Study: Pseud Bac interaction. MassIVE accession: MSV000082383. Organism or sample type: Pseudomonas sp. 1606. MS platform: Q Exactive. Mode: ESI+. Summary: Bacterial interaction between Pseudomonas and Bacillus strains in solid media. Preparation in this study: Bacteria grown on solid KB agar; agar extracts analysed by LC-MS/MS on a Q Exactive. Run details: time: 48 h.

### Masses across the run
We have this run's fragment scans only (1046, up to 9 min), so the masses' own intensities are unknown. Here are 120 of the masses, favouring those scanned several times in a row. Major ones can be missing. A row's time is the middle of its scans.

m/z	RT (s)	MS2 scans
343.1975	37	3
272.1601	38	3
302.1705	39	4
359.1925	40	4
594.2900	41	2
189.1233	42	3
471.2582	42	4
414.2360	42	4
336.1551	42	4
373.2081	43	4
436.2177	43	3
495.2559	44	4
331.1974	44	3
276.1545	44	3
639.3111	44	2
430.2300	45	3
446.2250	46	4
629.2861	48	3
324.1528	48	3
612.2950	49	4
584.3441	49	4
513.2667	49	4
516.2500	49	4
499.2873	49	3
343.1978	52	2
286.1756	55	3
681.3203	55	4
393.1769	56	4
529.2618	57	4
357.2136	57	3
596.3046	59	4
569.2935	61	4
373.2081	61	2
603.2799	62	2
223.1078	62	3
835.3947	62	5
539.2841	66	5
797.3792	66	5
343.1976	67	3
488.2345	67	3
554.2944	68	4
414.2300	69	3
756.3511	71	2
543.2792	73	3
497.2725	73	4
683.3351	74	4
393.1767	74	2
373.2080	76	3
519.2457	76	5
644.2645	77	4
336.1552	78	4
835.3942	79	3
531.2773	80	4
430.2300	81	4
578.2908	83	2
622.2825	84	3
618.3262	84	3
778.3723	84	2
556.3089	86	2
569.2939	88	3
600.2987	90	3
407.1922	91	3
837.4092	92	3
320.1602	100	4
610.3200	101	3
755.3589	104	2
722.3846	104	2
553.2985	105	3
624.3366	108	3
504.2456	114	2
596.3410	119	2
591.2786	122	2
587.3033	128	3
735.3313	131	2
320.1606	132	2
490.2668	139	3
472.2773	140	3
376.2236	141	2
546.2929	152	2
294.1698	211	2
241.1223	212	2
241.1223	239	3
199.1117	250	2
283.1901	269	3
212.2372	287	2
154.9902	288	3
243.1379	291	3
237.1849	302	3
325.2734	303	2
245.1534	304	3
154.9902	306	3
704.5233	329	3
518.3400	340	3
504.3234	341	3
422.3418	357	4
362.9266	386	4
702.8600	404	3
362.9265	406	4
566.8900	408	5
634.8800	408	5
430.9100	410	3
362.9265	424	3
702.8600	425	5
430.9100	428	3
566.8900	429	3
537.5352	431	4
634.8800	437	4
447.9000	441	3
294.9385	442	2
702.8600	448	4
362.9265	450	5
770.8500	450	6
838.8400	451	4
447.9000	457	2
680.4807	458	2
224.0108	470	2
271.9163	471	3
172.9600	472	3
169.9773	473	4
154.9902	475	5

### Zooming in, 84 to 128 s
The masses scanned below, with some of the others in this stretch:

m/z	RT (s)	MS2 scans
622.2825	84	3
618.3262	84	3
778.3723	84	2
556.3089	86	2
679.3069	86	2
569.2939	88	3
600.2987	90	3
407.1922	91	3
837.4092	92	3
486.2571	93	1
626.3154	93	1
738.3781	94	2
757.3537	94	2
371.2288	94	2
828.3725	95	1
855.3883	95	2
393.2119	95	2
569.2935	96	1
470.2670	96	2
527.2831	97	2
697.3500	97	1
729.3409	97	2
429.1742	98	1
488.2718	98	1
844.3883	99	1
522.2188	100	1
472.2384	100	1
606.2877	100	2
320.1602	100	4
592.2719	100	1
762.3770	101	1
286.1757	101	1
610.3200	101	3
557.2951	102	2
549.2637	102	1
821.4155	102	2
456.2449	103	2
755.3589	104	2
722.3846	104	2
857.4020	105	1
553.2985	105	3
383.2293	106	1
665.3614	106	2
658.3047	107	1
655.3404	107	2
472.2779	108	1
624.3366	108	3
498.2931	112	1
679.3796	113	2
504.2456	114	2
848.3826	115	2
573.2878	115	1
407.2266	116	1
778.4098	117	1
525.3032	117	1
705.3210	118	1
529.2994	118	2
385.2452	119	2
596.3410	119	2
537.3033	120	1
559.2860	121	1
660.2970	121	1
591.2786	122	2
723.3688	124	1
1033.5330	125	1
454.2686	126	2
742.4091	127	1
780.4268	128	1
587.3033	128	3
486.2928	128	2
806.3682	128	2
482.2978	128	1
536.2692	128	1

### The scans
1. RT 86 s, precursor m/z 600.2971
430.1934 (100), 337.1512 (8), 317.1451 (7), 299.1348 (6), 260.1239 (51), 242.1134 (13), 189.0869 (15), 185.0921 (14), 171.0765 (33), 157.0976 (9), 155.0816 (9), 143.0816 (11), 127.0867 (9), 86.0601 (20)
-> Ion C25H42N7O10+, likely [M+H]+ of C25H41N7O10; structure open.
Peaks:
86.0601 C4H8NO+
127.0867 C6H11N2O+
143.0816 C6H11N2O2+
155.0816 C7H11N2O2+
157.0976 C7H13N2O2+
171.0765 C7H11N2O3+
185.0921 C8H13N2O3+
189.0869 C7H13N2O4+
430.1934 C17H28N5O8+ loss of C8H14N2O2

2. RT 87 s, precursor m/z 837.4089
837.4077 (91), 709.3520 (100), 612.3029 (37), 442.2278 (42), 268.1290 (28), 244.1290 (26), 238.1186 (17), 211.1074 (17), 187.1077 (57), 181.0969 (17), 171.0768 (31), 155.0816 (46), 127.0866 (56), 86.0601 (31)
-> Ion C36H57N10O13+, likely [M+H]+ of C36H56N10O13; structure open.
Peaks:
86.0601 C4H8NO+
127.0866 C6H11N2O+
155.0816 C7H11N2O2+
171.0768 C7H11N2O3+
181.0969 C9H13N2O2+
187.1077 C8H15N2O3+
211.1074 C10H15N2O3+
238.1186 C11H16N3O3+
837.4077 C36H57N10O13+ (precursor)

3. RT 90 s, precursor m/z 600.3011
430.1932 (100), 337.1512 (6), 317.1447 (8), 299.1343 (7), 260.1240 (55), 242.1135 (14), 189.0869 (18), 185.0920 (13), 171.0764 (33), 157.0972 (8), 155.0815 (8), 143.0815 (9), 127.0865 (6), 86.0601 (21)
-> Ion C25H42N7O10+, likely [M+H]+ of C25H41N7O10; structure open.
Peaks:
86.0601 C4H8NO+
127.0865 C6H11N2O+
143.0815 C6H11N2O2+
155.0815 C7H11N2O2+
157.0972 C7H13N2O2+
171.0764 C7H11N2O3+
185.0920 C8H13N2O3+
189.0869 C7H13N2O4+
430.1932 C17H28N5O8+ loss of C8H14N2O2

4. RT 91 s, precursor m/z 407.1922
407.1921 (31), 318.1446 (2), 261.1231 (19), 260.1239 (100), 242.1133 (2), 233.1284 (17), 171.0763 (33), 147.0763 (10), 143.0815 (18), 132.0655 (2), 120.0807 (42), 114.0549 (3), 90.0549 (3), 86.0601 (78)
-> Ion C19H27N4O6+, likely [M+H]+ of C19H26N4O6; structure open. Likely class: Carboxylic acids and derivatives.
Ranked candidates for C19H26N4O6 [M+H]+:
CC(NC(=O)CNC(=O)C1CC(O)CN1C(=O)C(N)Cc1ccccc1)C(=O)O (in silico) (0.20)
not listed (0.80)
Peaks:
86.0601 C4H8NO+
120.0807 C8H10N+
143.0815 C6H11N2O2+
147.0763 C5H11N2O3+
171.0763 C7H11N2O3+
233.1284 C13H17N2O2+ loss of C6H10N2O4
260.1239 C10H18N3O5+ loss of C9H9NO
261.1231 C14H17N2O3+ loss of C5H10N2O3
407.1921 C19H27N4O6+ (precursor)

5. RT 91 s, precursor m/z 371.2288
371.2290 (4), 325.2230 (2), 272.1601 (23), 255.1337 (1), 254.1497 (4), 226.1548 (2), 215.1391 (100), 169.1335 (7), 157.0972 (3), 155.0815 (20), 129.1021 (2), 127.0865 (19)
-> Ion C17H31N4O5+, likely [M+H]+ of C17H30N4O5; structure open. Likely class: Polypeptides.
Ranked candidates for C17H30N4O5 [M+H]+:
CC(C)C(N)C(=O)NCC(=O)N1CCCC1C(=O)NC(C(=O)O)C(C)C (in silico) (0.22)
not listed (0.78)
Peaks:
127.0865 C6H11N2O+
155.0815 C7H11N2O2+
169.1335 C9H17N2O+
215.1391 C10H19N2O3+ loss of C7H12N2O2
272.1601 C12H22N3O4+ loss of C5H9NO
371.2290 C17H31N4O5+ (precursor)

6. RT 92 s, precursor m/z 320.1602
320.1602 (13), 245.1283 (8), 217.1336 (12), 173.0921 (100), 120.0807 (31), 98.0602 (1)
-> [M+H]+ of C16H21N3O4; probably Phe-Pro-Gly, NC(Cc1ccccc1)C(=O)N1CCCC1C(=O)NCC(=O)O or a near isomer. Likely class: Carboxylic acids and derivatives.
Peaks:
120.0807 C8H10N+
173.0921 C7H13N2O3+ loss of C9H9NO
217.1336 C13H17N2O+ loss of C3H5NO3
245.1283 C14H17N2O2+ loss of C2H5NO2
320.1602 C16H22N3O4+ (precursor)

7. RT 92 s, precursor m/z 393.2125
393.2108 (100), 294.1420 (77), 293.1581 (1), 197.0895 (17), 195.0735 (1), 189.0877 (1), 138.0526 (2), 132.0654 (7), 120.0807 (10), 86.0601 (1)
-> Comes out with scan 5, and the two masses fit one molecule, C17H30N4O5, as [M+H]+ there and [M+Na]+ here. The ion is then C17H30N4NaO5+.
Ranked candidates for C17H30N4O5 [M+Na]+:
CC(C)C(N)C(=O)NCC(=O)N1CCCC1C(=O)NC(C(=O)O)C(C)C (in silico) (0.17)
not listed (0.83)
Peaks:
120.0807 C8H10N+
132.0654 C5H10NO3+
197.0895 C7H14N2NaO3+ loss of C10H16N2O2
294.1420 C12H21N3NaO4+ loss of C5H9NO
393.2108 C17H30N4NaO5+ (precursor)

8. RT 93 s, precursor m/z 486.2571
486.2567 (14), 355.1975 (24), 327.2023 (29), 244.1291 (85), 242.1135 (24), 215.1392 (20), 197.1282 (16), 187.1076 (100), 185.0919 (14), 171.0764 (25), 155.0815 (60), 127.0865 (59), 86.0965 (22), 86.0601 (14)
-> Ion C21H36N5O8+, likely [M+H]+ of C21H35N5O8; structure open.
Peaks:
86.0601 C4H8NO+
86.0965 C5H12N+
127.0865 C6H11N2O+
155.0815 C7H11N2O2+
171.0764 C7H11N2O3+
185.0919 C8H13N2O3+
187.1076 C8H15N2O3+
197.1282 C10H17N2O2+
215.1392 C10H19N2O3+
242.1135 C10H16N3O4+
244.1291 C10H18N3O4+
355.1975 C16H27N4O5+ loss of C5H9NO3
486.2567 C21H36N5O8+ (precursor)

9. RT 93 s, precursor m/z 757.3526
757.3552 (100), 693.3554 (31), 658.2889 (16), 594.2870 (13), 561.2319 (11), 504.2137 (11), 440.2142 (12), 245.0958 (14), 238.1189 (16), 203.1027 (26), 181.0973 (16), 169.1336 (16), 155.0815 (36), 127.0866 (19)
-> Ranked ion formulas (unconfirmed): C39H53N2O13+ 0.10.

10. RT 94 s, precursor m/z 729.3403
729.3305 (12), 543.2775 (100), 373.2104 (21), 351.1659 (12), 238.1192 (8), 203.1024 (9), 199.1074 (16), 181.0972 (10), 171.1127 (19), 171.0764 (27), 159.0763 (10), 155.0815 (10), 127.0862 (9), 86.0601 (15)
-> Tentative composition C30H49N8O13+.
Peaks:
86.0601 C4H8NO+
127.0862 C6H11N2O+
155.0815 C7H11N2O2+
159.0763 C6H11N2O3+
171.0764 C7H11N2O3+
171.1127 C8H15N2O2+
181.0972 C9H13N2O2+
199.1074 C9H15N2O3+
203.1024 C8H15N2O4+
238.1192 C11H16N3O3+

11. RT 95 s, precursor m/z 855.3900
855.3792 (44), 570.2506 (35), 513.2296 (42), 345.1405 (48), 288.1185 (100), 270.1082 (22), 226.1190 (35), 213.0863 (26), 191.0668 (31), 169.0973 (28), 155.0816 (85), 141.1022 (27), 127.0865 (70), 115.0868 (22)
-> Fragments with one fitting formula: 115.0868 C5H11N2O+.

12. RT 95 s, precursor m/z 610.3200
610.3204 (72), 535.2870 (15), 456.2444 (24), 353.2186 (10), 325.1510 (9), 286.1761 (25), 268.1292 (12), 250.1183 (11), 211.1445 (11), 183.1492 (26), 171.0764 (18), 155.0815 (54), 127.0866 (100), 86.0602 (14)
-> Tentative composition C27H44N7O9+.
Peaks:
86.0602 C4H8NO+
127.0866 C6H11N2O+
155.0815 C7H11N2O2+
171.0764 C7H11N2O3+
183.1492 C10H19N2O+
211.1445 C11H19N2O2+
250.1183 C12H16N3O3+
535.2870 C25H39N6O7+ loss of C2H5NO2
610.3204 C27H44N7O9+ (precursor)

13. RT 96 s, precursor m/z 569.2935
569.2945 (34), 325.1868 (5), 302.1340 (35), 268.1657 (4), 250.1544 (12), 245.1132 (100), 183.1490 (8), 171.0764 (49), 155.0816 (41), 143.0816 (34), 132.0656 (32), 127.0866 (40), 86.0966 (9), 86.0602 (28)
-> Tentative composition C25H41N6O9+.
Ranked candidates for C25H40N6O9 [M+H]+:
CC(C)CC(NC(=O)C1CCCN1C(=O)CN)C(=O)NCC(=O)N1CC(O)CC1C(=O)N1CC(O)CC1C(=O)O (in silico) (0.14)
not listed (0.86)
Peaks:
86.0602 C4H8NO+
86.0966 C5H12N+
127.0866 C6H11N2O+
132.0656 C5H10NO3+
143.0816 C6H11N2O2+
155.0816 C7H11N2O2+
171.0764 C7H11N2O3+
183.1490 C10H19N2O+
250.1544 C13H20N3O2+
268.1657 C13H22N3O3+
302.1340 C12H20N3O6+
569.2945 C25H41N6O9+ (precursor)

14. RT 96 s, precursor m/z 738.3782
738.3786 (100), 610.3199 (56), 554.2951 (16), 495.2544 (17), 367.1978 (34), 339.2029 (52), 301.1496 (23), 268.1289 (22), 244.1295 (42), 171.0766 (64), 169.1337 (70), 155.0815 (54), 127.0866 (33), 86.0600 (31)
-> Tentative composition C32H52N9O11+.
Peaks:
86.0600 C4H8NO+
127.0866 C6H11N2O+
155.0815 C7H11N2O2+
169.1337 C9H17N2O+
171.0766 C7H11N2O3+
738.3786 C32H52N9O11+ (precursor)

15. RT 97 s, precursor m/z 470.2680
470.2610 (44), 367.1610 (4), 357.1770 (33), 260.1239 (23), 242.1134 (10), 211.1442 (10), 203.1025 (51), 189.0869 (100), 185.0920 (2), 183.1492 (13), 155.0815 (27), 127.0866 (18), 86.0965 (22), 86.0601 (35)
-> Fragments with one fitting formula: 86.0965 C5H12N+, 86.0601 C4H8NO+.

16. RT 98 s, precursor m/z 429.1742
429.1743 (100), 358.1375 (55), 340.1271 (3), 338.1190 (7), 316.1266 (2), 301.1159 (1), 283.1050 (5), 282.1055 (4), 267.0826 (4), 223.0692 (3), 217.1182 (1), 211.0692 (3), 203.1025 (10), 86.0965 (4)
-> Ion C19H26N4NaO6+, likely [M+Na]+ of C19H26N4O6; structure open. Likely class: Carboxylic acids and derivatives. Another ion of the same compound would help confirm this.
Peaks:
86.0965 C5H12N+
203.1025 C8H15N2O4+
211.0692 C7H12N2NaO4+
223.0692 C8H12N2NaO4+
282.1055 C10H17N3NaO5+ loss of C9H9NO
338.1190 C12H19N4NaO6+•
429.1743 C19H26N4NaO6+ (precursor)

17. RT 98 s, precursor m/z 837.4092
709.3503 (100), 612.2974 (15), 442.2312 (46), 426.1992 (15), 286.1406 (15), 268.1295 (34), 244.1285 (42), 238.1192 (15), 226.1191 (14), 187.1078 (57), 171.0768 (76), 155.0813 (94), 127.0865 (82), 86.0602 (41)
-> Ion C36H57N10O13+, likely [M+H]+ of C36H56N10O13; structure open. A better scan would help confirm this.
Peaks:
86.0602 C4H8NO+
127.0865 C6H11N2O+
155.0813 C7H11N2O2+
171.0768 C7H11N2O3+
187.1078 C8H15N2O3+
226.1191 C10H16N3O3+
238.1192 C11H16N3O3+
244.1285 C10H18N3O4+

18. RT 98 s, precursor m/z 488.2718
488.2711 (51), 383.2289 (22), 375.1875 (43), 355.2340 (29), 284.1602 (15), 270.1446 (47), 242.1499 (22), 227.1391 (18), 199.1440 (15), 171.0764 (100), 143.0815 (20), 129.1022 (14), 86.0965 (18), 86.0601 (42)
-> Ion C21H38N5O8+, likely [M+H]+ of C21H37N5O8; structure open. Likely class: Polypeptides.
Peaks:
86.0601 C4H8NO+
86.0965 C5H12N+
129.1022 C6H13N2O+
143.0815 C6H11N2O2+
171.0764 C7H11N2O3+
199.1440 C10H19N2O2+
227.1391 C11H19N2O3+
242.1499 C11H20N3O3+
270.1446 C12H20N3O4+
284.1602 C13H22N3O4+
375.1875 C15H27N4O7+ loss of C6H11NO
383.2289 C18H31N4O5+ loss of C3H7NO3
488.2711 C21H38N5O8+ (precursor)

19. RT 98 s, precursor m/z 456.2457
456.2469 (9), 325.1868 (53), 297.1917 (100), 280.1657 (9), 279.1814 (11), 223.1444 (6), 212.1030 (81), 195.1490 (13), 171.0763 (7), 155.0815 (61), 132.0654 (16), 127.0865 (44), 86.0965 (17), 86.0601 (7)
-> Ion C20H34N5O7+, likely [M+H]+ of C20H33N5O7; structure open. Likely class: Polypeptides.
Peaks:
86.0601 C4H8NO+
86.0965 C5H12N+
127.0865 C6H11N2O+
132.0654 C5H10NO3+
155.0815 C7H11N2O2+
171.0763 C7H11N2O3+
195.1490 C11H19N2O+
212.1030 C9H14N3O3+
223.1444 C12H19N2O2+
280.1657 C14H22N3O3+ loss of C6H12N2O4
325.1868 C15H25N4O4+ loss of C5H9NO3
456.2469 C20H34N5O7+ (precursor)

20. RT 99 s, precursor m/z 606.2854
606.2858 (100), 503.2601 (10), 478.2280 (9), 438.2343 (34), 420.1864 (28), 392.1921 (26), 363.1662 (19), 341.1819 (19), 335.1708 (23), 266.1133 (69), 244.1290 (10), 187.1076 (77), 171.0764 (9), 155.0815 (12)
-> Ion C27H40N7O9+, likely [M+H]+ of C27H39N7O9; structure open. Likely class: Polypeptides.
Ranked candidates for C27H39N7O9 [M+H]+:
CC(NC(=O)C1CCCN1C(=O)CNC(=O)C1CCCN1C(=O)C1CCCN1C(=O)CNC(=O)C1CCC(=O)N1)C(=O)O (in silico) (0.22)
not listed (0.78)
Peaks:
155.0815 C7H11N2O2+
171.0764 C7H11N2O3+
187.1076 C8H15N2O3+
438.2343 C20H32N5O6+ loss of C7H8N2O3
503.2601 C24H35N6O6+ loss of C3H5NO3
606.2858 C27H40N7O9+ (precursor)

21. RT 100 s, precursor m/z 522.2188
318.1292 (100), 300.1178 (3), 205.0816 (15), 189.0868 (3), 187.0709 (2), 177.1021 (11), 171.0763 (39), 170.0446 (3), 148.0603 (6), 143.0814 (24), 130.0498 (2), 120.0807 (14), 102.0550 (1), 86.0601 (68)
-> Ion C23H32N5O9+, likely [M+H]+ of C23H31N5O9; structure open. Likely class: Carboxylic acids and derivatives.
Ranked candidates for C23H31N5O9 [M+H]+:
NCC(=O)NC(Cc1ccccc1)C(=O)N1CC(O)CC1C(=O)NCC(=O)NC(CCC(=O)O)C(=O)O (in silico) (0.20)
not listed (0.80)
Peaks:
86.0601 C4H8NO+
120.0807 C8H10N+
143.0814 C6H11N2O2+
148.0603 C5H10NO4+
171.0763 C7H11N2O3+
177.1021 C10H13N2O+
205.0816 C7H13N2O5+
318.1292 C12H20N3O7+

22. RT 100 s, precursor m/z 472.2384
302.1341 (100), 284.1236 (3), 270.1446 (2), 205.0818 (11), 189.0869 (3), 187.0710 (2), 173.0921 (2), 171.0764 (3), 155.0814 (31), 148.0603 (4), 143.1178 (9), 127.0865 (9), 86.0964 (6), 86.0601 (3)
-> Ion C20H34N5O8+, likely [M+H]+ of C20H33N5O8; structure open. Likely class: Polypeptides.
Ranked candidates for C20H33N5O8 [M+H]+:
CCC(C)C(NC(=O)CN)C(=O)N1CCCC1C(=O)NCC(=O)NC(CCC(=O)O)C(=O)O (in silico) (0.05)
CC(C)CC(NC(=O)CN)C(=O)N1CCCC1C(=O)NCC(=O)NC(CCC(=O)O)C(=O)O (in silico) (0.05)
not listed (0.90)
Peaks:
86.0964 C5H12N+
127.0865 C6H11N2O+
143.1178 C7H15N2O+
148.0603 C5H10NO4+
155.0814 C7H11N2O2+
205.0818 C7H13N2O5+
302.1341 C12H20N3O6+ loss of C8H14N2O2

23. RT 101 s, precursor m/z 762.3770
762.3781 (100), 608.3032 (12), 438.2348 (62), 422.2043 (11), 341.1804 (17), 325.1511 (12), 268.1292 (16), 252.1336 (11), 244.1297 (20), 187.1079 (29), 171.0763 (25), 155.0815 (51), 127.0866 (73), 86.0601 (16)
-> Fragments with one fitting formula: 171.0763 C7H11N2O3+, 86.0601 C4H8NO+.

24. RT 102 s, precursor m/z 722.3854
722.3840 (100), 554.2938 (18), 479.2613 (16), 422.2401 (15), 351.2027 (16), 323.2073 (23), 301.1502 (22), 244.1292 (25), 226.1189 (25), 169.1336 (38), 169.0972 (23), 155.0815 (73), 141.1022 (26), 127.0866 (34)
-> Ion C32H52N9O10+, likely [M+H]+ of C32H51N9O10; structure open.
Peaks:
127.0866 C6H11N2O+
141.1022 C7H13N2O+
155.0815 C7H11N2O2+
169.0972 C8H13N2O2+
169.1336 C9H17N2O+
226.1189 C10H16N3O3+
722.3840 C32H52N9O10+ (precursor)

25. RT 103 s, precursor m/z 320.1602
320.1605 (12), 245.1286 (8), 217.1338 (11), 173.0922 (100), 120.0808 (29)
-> [M+H]+ of C16H21N3O4; probably Phe-Pro-Gly, NC(Cc1ccccc1)C(=O)N1CCCC1C(=O)NCC(=O)O or a near isomer. Likely class: Carboxylic acids and derivatives.
Peaks:
120.0808 C8H10N+
173.0922 C7H13N2O3+ loss of C9H9NO
217.1338 C13H17N2O+ loss of C3H5NO3
245.1286 C14H17N2O2+ loss of C2H5NO2
320.1605 C16H22N3O4+ (precursor)

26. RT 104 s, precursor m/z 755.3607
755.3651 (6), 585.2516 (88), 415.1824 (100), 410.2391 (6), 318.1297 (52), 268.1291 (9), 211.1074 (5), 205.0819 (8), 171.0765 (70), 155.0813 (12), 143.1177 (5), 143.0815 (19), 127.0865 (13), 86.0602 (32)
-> Fragments with one fitting formula: 143.0815 C6H11N2O2+, 86.0602 C4H8NO+.

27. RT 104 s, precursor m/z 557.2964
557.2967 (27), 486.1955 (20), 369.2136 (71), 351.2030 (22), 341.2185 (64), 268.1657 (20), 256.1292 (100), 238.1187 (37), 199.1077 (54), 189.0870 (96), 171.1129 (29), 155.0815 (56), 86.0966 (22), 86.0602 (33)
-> Fragments with one fitting formula: 86.0966 C5H12N+, 86.0602 C4H8NO+.

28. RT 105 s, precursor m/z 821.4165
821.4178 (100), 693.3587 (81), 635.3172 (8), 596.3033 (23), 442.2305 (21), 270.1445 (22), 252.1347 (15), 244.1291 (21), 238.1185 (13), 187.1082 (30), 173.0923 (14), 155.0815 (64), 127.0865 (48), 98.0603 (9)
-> Ion C36H57N10O12+, likely [M+H]+ of C36H56N10O12; structure open.
Ranked candidates for C36H56N10O12 [M+H]+:
CC(N)C(=O)NCC(=O)N1CCCC1C(=O)N1CCCC1C(=O)NCC(=O)N1CCCC1C(=O)NC(C(=O)NCC(=O)N1CCCC1C(=O)NC(C)C(=O)O)C(C)O (in silico) (0.11)
not listed (0.89)
Peaks:
98.0603 C5H8NO+
127.0865 C6H11N2O+
155.0815 C7H11N2O2+
173.0923 C7H13N2O3+
187.1082 C8H15N2O3+
238.1185 C11H16N3O3+
252.1347 C12H18N3O3+
821.4178 C36H57N10O12+ (precursor)

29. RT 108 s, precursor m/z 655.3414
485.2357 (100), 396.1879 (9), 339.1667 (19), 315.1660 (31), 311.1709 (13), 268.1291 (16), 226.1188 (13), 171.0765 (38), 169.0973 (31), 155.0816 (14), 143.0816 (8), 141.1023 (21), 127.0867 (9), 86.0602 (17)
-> Ion C28H47N8O10+, likely [M+H]+ of C28H46N8O10; structure open.
Peaks:
86.0602 C4H8NO+
127.0867 C6H11N2O+
141.1023 C7H13N2O+
143.0816 C6H11N2O2+
155.0816 C7H11N2O2+
169.0973 C8H13N2O2+
171.0765 C7H11N2O3+
226.1188 C10H16N3O3+

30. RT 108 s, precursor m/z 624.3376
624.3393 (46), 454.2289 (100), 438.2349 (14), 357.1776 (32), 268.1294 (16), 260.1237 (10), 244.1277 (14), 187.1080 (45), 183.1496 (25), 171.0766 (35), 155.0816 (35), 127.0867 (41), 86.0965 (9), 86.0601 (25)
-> Tentative composition C28H46N7O9+.
Peaks:
86.0601 C4H8NO+
86.0965 C5H12N+
127.0867 C6H11N2O+
155.0816 C7H11N2O2+
171.0766 C7H11N2O3+
183.1496 C10H19N2O+
187.1080 C8H15N2O3+
260.1237 C10H18N3O5+
357.1776 C15H25N4O6+
438.2349 C20H32N5O6+ loss of C8H14N2O3
624.3393 C28H46N7O9+ (precursor)

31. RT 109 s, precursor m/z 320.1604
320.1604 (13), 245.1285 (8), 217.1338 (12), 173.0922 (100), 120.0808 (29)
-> [M+H]+ of C16H21N3O4; probably Phe-Pro-Gly, NC(Cc1ccccc1)C(=O)N1CCCC1C(=O)NCC(=O)O or a near isomer. Likely class: Carboxylic acids and derivatives.
Peaks:
120.0808 C8H10N+
173.0922 C7H13N2O3+ loss of C9H9NO
217.1338 C13H17N2O+ loss of C3H5NO3
245.1285 C14H17N2O2+ loss of C2H5NO2
320.1604 C16H22N3O4+ (precursor)

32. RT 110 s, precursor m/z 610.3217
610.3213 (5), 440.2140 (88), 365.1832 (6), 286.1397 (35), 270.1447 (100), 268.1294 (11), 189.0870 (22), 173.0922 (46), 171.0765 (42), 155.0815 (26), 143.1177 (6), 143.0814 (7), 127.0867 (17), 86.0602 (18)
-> Tentative composition C27H44N7O9+.
Peaks:
86.0602 C4H8NO+
127.0867 C6H11N2O+
143.0814 C6H11N2O2+
143.1177 C7H15N2O+
155.0815 C7H11N2O2+
171.0765 C7H11N2O3+
173.0922 C7H13N2O3+
189.0870 C7H13N2O4+
440.2140 C19H30N5O7+ loss of C8H14N2O2
610.3213 C27H44N7O9+ (precursor)

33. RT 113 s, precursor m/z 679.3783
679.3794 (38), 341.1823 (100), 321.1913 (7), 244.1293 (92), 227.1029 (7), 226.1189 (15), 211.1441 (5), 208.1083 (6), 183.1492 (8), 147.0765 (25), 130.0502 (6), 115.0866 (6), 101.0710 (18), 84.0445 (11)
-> Tentative composition C31H51N8O9+.
Peaks:
84.0445 C4H6NO+
101.0710 C4H9N2O+
115.0866 C5H11N2O+
130.0502 C5H8NO3+
147.0765 C5H11N2O3+
183.1492 C10H19N2O+
208.1083 C10H14N3O2+
211.1441 C11H19N2O2+
226.1189 C10H16N3O3+
679.3794 C31H51N8O9+ (precursor)

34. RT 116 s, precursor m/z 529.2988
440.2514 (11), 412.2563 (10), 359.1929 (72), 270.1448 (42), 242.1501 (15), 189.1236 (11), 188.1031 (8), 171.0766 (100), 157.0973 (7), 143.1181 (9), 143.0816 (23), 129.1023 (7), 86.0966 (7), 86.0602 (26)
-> Ion C23H41N6O8+, likely [M+H]+ of C23H40N6O8; structure open. Likely class: Carboxylic acids and derivatives.
Peaks:
86.0602 C4H8NO+
86.0966 C5H12N+
129.1023 C6H13N2O+
143.0816 C6H11N2O2+
143.1181 C7H15N2O+
157.0973 C7H13N2O2+
171.0766 C7H11N2O3+
188.1031 C7H14N3O3+
189.1236 C8H17N2O3+
242.1501 C11H20N3O3+
270.1448 C12H20N3O4+
359.1929 C15H27N4O6+ loss of C8H14N2O2
412.2563 C19H34N5O5+ loss of C4H7NO3
440.2514 C20H34N5O6+ loss of C3H7NO2

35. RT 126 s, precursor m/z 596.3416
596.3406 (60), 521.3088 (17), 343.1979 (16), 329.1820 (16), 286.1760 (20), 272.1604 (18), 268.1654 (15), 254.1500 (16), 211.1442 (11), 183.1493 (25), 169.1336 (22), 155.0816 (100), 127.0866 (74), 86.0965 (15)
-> Ion C27H46N7O8+, likely [M+H]+ of C27H45N7O8; structure open.
Peaks:
86.0965 C5H12N+
127.0866 C6H11N2O+
155.0816 C7H11N2O2+
169.1336 C9H17N2O+
183.1493 C10H19N2O+
211.1442 C11H19N2O2+
254.1500 C12H20N3O3+
268.1654 C13H22N3O3+
329.1820 C14H25N4O5+
343.1979 C15H27N4O5+
521.3088 C25H41N6O6+ loss of C2H5NO2
596.3406 C27H46N7O8+ (precursor)

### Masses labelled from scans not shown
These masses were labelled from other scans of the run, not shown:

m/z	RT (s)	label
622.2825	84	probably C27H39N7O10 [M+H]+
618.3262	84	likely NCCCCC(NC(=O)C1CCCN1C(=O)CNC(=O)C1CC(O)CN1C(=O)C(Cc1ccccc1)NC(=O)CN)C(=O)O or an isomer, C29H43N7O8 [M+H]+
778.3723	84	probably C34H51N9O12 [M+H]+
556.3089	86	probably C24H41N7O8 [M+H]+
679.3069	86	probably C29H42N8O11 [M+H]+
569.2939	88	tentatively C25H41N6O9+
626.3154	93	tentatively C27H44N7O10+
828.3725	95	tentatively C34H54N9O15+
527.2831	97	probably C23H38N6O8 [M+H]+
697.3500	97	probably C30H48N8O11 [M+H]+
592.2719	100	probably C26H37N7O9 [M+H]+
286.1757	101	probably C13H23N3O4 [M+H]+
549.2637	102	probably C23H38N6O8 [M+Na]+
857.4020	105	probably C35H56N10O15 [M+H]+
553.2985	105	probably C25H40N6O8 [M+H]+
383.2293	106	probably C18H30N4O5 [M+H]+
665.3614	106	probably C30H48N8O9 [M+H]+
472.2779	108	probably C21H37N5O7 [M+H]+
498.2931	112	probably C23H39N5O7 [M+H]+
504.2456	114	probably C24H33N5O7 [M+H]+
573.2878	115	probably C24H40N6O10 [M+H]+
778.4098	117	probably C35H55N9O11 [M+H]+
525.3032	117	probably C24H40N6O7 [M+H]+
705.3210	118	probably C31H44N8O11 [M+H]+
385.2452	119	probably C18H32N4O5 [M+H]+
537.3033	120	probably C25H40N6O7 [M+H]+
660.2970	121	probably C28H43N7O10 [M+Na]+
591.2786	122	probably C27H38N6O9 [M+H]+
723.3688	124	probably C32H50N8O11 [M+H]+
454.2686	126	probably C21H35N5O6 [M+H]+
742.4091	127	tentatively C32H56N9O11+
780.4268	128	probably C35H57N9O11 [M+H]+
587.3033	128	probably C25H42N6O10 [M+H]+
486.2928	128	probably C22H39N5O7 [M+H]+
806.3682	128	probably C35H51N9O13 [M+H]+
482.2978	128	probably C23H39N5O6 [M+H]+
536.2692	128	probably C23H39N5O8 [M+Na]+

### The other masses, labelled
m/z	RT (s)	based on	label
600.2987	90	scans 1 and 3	probably C25H41N7O10 [M+H]+
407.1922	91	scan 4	probably C19H26N4O6 [M+H]+
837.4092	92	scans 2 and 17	probably C36H56N10O13 [M+H]+
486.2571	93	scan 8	probably C21H35N5O8 [M+H]+
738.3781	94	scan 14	tentatively C32H52N9O11+
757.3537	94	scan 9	not assigned
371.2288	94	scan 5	probably C17H30N4O5 [M+H]+
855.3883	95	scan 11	not assigned
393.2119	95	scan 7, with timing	probably [M+Na]+ of the molecule that gives 371.2288 (C17H30N4O5)
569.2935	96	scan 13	tentatively C25H41N6O9+
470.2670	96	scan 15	not assigned
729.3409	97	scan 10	tentatively C30H49N8O13+
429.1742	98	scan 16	probably C19H26N4O6 [M+Na]+
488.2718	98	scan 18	probably C21H37N5O8 [M+H]+
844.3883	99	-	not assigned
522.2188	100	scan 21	probably C23H31N5O9 [M+H]+
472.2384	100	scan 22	probably C20H33N5O8 [M+H]+
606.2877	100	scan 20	probably C27H39N7O9 [M+H]+
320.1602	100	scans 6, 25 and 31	likely Phe-Pro-Gly or an isomer, C16H21N3O4 [M+H]+
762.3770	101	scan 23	not assigned
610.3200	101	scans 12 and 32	tentatively C27H44N7O9+
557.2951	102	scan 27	not assigned
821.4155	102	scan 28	probably C36H56N10O12 [M+H]+
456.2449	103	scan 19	probably C20H33N5O7 [M+H]+
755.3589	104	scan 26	not assigned
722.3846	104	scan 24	probably C32H51N9O10 [M+H]+
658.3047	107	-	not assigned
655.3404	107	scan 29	probably C28H46N8O10 [M+H]+
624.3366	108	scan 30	tentatively C28H46N7O9+
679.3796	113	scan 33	tentatively C31H51N8O9+
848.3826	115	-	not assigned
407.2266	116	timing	probably [M+Na]+ of the molecule that gives 385.2452 (C18H32N4O5)
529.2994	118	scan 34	probably C23H40N6O8 [M+H]+
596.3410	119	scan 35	probably C27H45N7O8 [M+H]+
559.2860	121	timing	probably [M+Na]+ of the molecule that gives 537.3033 (C25H40N6O7)
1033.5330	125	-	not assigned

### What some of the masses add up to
- At 94 s, 2 masses probably come from one molecule, C17H30N4O5: 371.2288 [M+H]+ and 393.2119 [M+Na]+.
- At 119 s, 2 masses probably come from one molecule, C18H32N4O5: 385.2452 [M+H]+ and 407.2266 [M+Na]+.
- At 120 s, 2 masses probably come from one molecule, C25H40N6O7: 537.3033 [M+H]+ and 559.2860 [M+Na]+.